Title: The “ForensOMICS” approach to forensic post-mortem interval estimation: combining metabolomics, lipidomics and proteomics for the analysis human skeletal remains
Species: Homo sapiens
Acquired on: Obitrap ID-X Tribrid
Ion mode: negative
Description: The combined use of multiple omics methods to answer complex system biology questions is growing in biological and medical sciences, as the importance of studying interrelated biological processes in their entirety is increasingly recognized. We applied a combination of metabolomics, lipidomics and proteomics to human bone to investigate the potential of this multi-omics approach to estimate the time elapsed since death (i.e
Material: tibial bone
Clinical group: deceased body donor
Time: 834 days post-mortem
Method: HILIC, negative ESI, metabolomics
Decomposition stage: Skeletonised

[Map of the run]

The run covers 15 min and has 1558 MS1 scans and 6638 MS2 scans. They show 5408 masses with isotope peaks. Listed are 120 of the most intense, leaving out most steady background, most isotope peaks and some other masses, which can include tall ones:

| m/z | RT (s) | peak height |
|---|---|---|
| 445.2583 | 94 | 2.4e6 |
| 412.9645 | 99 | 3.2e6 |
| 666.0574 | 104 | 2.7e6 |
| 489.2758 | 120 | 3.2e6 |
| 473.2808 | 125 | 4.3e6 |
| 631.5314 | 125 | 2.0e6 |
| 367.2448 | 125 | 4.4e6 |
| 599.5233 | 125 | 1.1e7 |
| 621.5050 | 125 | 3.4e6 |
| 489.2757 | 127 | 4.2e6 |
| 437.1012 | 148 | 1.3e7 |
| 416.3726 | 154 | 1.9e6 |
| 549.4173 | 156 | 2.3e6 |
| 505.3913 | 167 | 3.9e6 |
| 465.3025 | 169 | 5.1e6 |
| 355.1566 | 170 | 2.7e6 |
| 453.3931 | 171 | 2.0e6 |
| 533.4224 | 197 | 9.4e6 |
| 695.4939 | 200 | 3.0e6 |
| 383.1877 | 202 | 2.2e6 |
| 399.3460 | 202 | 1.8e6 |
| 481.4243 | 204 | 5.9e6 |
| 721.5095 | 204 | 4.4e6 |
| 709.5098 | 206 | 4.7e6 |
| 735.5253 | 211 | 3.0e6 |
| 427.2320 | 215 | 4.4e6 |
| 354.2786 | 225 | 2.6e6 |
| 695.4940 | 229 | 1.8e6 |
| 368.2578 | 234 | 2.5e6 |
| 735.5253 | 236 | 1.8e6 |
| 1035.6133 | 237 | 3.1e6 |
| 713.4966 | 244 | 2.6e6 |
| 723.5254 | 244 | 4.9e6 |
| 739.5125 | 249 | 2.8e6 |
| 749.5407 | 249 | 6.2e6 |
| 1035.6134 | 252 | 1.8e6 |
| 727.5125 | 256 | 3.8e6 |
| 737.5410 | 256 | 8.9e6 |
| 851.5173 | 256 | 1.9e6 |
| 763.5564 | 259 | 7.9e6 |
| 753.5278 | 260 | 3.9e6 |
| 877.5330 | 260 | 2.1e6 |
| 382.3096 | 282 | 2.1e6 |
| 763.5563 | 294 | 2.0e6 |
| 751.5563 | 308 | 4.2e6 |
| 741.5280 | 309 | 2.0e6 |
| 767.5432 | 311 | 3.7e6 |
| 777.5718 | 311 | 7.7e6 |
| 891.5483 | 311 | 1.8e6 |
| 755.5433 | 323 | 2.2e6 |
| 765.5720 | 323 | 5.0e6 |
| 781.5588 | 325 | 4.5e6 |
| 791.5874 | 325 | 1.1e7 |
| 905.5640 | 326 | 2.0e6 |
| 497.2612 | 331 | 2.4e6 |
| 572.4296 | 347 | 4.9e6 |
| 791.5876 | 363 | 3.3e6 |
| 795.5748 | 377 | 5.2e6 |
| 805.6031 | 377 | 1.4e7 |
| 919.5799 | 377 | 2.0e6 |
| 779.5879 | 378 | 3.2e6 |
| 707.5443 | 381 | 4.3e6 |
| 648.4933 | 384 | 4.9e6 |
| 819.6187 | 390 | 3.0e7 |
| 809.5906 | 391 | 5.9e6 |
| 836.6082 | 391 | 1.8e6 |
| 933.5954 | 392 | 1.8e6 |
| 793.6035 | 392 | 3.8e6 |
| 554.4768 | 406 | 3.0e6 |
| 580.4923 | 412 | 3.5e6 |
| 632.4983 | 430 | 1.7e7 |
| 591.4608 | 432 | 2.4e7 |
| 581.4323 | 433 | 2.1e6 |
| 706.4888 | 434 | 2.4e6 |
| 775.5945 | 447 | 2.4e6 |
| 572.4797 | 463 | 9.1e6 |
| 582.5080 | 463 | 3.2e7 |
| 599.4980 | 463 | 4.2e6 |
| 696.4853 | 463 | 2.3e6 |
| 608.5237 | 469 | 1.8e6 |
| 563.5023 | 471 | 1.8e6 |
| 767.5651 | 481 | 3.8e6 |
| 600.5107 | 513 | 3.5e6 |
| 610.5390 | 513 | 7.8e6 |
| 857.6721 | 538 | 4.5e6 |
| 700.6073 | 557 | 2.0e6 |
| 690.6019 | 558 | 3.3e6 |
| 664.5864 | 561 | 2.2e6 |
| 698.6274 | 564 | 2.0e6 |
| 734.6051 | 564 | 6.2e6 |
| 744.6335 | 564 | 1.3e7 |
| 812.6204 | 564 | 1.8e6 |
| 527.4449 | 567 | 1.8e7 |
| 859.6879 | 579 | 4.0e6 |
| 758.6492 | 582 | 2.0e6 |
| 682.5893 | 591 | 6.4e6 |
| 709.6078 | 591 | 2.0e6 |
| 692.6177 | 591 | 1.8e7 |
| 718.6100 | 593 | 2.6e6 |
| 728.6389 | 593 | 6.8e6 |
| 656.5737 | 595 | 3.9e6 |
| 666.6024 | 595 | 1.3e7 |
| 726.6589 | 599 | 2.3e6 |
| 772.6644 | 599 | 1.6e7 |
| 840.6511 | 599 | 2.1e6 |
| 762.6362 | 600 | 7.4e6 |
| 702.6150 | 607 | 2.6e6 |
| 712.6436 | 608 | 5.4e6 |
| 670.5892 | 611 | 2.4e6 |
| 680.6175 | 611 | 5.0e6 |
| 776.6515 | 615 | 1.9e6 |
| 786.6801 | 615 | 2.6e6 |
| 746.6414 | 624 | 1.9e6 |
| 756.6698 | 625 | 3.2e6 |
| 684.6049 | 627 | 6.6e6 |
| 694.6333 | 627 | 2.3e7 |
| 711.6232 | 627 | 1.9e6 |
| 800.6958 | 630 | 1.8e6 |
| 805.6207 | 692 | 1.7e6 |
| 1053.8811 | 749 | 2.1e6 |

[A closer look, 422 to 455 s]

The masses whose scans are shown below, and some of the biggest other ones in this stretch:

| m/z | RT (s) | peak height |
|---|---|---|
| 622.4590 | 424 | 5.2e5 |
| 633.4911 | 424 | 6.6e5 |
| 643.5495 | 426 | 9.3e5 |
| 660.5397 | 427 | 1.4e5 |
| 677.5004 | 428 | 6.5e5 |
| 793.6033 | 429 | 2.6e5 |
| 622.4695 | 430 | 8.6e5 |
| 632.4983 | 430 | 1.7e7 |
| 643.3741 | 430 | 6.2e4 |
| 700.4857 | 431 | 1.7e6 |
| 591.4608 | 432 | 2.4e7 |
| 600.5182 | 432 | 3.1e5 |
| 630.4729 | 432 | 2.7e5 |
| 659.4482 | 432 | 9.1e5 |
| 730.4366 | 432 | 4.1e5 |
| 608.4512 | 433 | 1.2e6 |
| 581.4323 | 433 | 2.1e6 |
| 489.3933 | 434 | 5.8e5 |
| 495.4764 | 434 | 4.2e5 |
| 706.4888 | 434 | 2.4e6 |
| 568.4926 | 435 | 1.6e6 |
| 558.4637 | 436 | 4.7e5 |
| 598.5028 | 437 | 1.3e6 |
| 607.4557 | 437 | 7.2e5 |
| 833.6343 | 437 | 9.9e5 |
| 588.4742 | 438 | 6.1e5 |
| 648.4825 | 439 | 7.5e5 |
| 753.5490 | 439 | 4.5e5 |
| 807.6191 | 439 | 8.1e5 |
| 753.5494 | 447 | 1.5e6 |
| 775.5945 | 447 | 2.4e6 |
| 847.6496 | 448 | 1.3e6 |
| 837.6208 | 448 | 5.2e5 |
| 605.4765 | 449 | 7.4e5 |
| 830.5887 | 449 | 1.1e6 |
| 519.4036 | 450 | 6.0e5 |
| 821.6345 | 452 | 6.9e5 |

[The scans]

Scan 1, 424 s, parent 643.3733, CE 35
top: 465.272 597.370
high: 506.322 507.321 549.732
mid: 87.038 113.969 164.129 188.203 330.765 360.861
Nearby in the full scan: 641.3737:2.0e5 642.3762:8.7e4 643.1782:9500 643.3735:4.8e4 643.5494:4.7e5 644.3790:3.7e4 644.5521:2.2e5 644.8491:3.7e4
Formula candidates: C39H51N2O6- 0.28. Neutral losses: CH2O2 to 597.370. The spectrum may be mixed.

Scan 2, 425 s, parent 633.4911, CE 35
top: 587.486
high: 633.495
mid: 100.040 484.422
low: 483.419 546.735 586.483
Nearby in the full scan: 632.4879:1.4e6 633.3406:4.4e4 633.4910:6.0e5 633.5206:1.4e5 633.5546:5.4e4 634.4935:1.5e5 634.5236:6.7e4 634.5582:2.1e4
Composition C38H66NO6-; not identified further. The selected precursor is its M+1 isotope peak.

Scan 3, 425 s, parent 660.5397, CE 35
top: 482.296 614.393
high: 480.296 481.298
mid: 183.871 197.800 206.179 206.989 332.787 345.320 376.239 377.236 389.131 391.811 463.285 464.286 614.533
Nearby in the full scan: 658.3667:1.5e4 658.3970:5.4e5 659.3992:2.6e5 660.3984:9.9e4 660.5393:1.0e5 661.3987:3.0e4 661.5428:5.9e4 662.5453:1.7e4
Composition C37H74NO8-; not identified further. Another ion of the same compound would help confirm this. Much of the strong signal is not assigned to this ion.

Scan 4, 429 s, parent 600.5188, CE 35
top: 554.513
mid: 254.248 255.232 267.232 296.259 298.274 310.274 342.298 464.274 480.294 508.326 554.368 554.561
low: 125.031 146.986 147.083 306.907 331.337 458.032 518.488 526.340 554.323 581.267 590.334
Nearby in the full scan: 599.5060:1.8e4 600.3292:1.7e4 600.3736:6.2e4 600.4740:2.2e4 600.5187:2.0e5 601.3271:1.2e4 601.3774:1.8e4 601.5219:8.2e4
Composition C35H70NO6-; not identified further. Class: Sphingolipids.
Annotated peaks:
  254.248: C16H32NO-
  255.232: C16H31O2-
  267.232: C17H31O2-
  296.259: C18H34NO2-
  298.274: C18H36NO2-
  310.274: C19H36NO2-
  342.298: C20H40NO3-
  518.488: C34H64NO2-
  554.513: C34H68NO4- (CH2O2 lost)

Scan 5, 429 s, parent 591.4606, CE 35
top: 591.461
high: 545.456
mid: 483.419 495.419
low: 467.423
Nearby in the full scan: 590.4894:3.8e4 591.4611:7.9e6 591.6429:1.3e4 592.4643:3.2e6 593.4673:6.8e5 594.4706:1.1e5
Composition C36H63O6-; not identified further. Class: Prenol lipids.
Annotated peaks:
  483.419: C33H55O2-
  495.419: C34H55O2-
  545.456: C35H61O4- (CH2O2 lost)
  591.461: precursor

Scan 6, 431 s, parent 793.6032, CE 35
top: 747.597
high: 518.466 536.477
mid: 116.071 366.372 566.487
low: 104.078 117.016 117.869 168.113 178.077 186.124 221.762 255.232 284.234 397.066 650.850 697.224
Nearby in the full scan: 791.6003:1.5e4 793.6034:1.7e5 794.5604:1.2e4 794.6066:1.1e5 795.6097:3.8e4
Neutral losses: CH2O2 to 747.597.

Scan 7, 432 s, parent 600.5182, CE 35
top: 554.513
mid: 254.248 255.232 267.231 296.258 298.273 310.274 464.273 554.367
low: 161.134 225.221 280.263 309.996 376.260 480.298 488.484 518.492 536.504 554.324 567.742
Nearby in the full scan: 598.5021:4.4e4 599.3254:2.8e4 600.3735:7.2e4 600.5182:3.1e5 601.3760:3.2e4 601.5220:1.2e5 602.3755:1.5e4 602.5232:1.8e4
Composition C35H70NO6-; not identified further. Class: Sphingolipids.
Annotated peaks:
  254.248: C16H32NO-
  255.232: C16H31O2-
  267.231: C17H31O2-
  296.258: C18H34NO2-
  298.273: C18H36NO2-
  310.274: C19H36NO2-
  518.492: C34H64NO2-
  554.513: C34H68NO4- (CH2O2 lost)

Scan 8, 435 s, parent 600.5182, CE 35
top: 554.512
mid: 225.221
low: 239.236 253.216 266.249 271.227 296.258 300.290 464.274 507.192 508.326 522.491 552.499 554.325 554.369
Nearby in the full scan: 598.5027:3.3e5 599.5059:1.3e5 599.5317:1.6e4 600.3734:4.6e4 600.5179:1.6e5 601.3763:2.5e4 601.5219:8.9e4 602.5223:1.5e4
Composition C35H70NO6-; not identified further. Class: Sphingolipids.
Annotated peaks:
  225.221: C15H29O-
  296.258: C18H34NO2-
  554.512: C34H68NO4- (CH2O2 lost)

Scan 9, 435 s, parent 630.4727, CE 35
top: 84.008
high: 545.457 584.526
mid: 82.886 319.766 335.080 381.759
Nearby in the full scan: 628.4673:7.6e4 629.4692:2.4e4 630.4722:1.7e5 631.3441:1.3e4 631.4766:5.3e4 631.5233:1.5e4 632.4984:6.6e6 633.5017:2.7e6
Formula candidates: C38H64NO6- 0.24.

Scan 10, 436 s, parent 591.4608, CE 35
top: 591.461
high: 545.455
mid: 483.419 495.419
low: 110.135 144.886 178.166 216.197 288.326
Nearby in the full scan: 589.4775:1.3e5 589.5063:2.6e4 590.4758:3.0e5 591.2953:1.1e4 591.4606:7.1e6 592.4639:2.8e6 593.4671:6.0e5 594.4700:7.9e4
Composition C36H63O6-; not identified further. Class: Prenol lipids.
Annotated peaks:
  483.419: C33H55O2-
  495.419: C34H55O2-
  545.455: C35H61O4- (CH2O2 lost)
  591.461: precursor

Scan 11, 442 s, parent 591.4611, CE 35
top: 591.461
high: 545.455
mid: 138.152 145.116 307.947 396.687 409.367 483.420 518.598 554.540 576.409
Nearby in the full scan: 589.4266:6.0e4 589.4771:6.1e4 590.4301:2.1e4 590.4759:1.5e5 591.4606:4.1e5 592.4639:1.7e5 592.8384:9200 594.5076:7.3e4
Best ion formula, uncertain: C36H63O6-.

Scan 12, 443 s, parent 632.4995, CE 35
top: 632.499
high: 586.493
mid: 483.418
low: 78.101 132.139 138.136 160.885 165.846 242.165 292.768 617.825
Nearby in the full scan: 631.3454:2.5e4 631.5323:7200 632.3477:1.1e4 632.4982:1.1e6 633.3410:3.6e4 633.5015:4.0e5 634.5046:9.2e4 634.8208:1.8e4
Formula candidates: C35H71NO6P- 0.68; C37H66N3O5- 0.21; C42H66NO3- 0.08. Assuming C35H71NO6P-: assigned ions: 586.493 C34H69NO4P-, 483.418 C33H55O2-. Neutral losses: CH2O2 to 586.493.

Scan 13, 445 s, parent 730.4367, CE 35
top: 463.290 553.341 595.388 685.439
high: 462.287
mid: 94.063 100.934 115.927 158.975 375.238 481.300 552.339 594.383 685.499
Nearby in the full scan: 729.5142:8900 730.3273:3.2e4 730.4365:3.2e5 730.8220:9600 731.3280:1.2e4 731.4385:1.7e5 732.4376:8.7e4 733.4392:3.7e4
Formula candidates: C37H64NO13- 0.62. Assuming C37H64NO13-: assigned ions: 595.388 C33H55O9-, 553.341 C30H49O9-, 552.339 C26H50NO11-, 481.300 C23H45O10-, 463.290 C23H43O9-, 462.287 C26H40NO6-, 375.238 C19H35O7-.

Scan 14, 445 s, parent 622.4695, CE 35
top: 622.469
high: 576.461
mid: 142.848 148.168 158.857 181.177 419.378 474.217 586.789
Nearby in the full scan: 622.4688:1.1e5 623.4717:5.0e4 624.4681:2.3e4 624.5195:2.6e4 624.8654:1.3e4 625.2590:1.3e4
Best ion formula, uncertain: C36H64NO7-.

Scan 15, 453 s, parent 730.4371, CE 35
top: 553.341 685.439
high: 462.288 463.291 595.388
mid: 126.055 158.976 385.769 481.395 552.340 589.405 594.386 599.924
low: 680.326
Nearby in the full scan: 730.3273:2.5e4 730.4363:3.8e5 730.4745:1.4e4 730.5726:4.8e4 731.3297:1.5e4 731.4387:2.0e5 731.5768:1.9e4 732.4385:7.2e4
Formula candidates: C37H64NO13- 0.24.

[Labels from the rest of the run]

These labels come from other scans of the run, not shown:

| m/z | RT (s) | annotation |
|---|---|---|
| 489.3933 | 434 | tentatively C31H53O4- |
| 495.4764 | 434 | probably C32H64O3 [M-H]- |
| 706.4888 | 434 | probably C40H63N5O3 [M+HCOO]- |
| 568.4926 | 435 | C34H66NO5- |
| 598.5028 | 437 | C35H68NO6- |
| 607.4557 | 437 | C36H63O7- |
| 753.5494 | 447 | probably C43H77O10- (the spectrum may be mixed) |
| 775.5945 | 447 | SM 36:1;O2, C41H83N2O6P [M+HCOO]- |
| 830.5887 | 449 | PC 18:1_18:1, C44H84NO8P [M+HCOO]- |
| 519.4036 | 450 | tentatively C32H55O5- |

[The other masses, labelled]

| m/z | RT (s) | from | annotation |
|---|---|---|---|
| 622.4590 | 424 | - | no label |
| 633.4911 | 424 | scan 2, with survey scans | probably an isotope peak of 632.4891 |
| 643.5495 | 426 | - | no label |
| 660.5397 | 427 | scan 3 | probably C37H74NO8- (the spectrum may be mixed) |
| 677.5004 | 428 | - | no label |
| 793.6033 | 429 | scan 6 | no label |
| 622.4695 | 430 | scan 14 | tentatively C36H64NO7- |
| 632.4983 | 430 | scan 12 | no label |
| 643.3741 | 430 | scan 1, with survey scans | probably an isotope peak of 641.3738 |
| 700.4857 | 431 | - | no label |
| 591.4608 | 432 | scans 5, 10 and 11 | C36H63O6-, which with 581.4323, 608.4512 and 659.4482 fits [M+HCOO]- of C35H62O4 |
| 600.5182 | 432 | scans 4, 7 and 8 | C35H70NO6- |
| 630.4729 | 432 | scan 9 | no label |
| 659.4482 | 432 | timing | probably [M+HCOO+HCOONa]- of the molecule that gives 591.4608 (C35H62O4) |
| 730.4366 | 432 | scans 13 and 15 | no label |
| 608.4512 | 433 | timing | probably [M+NO3]- of the molecule that gives 591.4608 (C35H62O4) |
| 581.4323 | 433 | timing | probably [M+Cl]- of the molecule that gives 591.4608 (C35H62O4) |
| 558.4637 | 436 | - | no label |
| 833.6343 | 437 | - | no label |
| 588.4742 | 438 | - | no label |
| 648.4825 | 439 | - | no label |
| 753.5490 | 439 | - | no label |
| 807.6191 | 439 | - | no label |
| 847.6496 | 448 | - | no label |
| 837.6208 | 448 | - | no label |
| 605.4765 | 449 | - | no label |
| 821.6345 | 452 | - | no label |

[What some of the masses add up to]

- At 432 s, 4 masses probably come from one molecule, C35H62O4: 591.4608 [M+HCOO]-, 581.4323 [M+Cl]-, 608.4512 [M+NO3]- and 659.4482 [M+HCOO+HCOONa]-.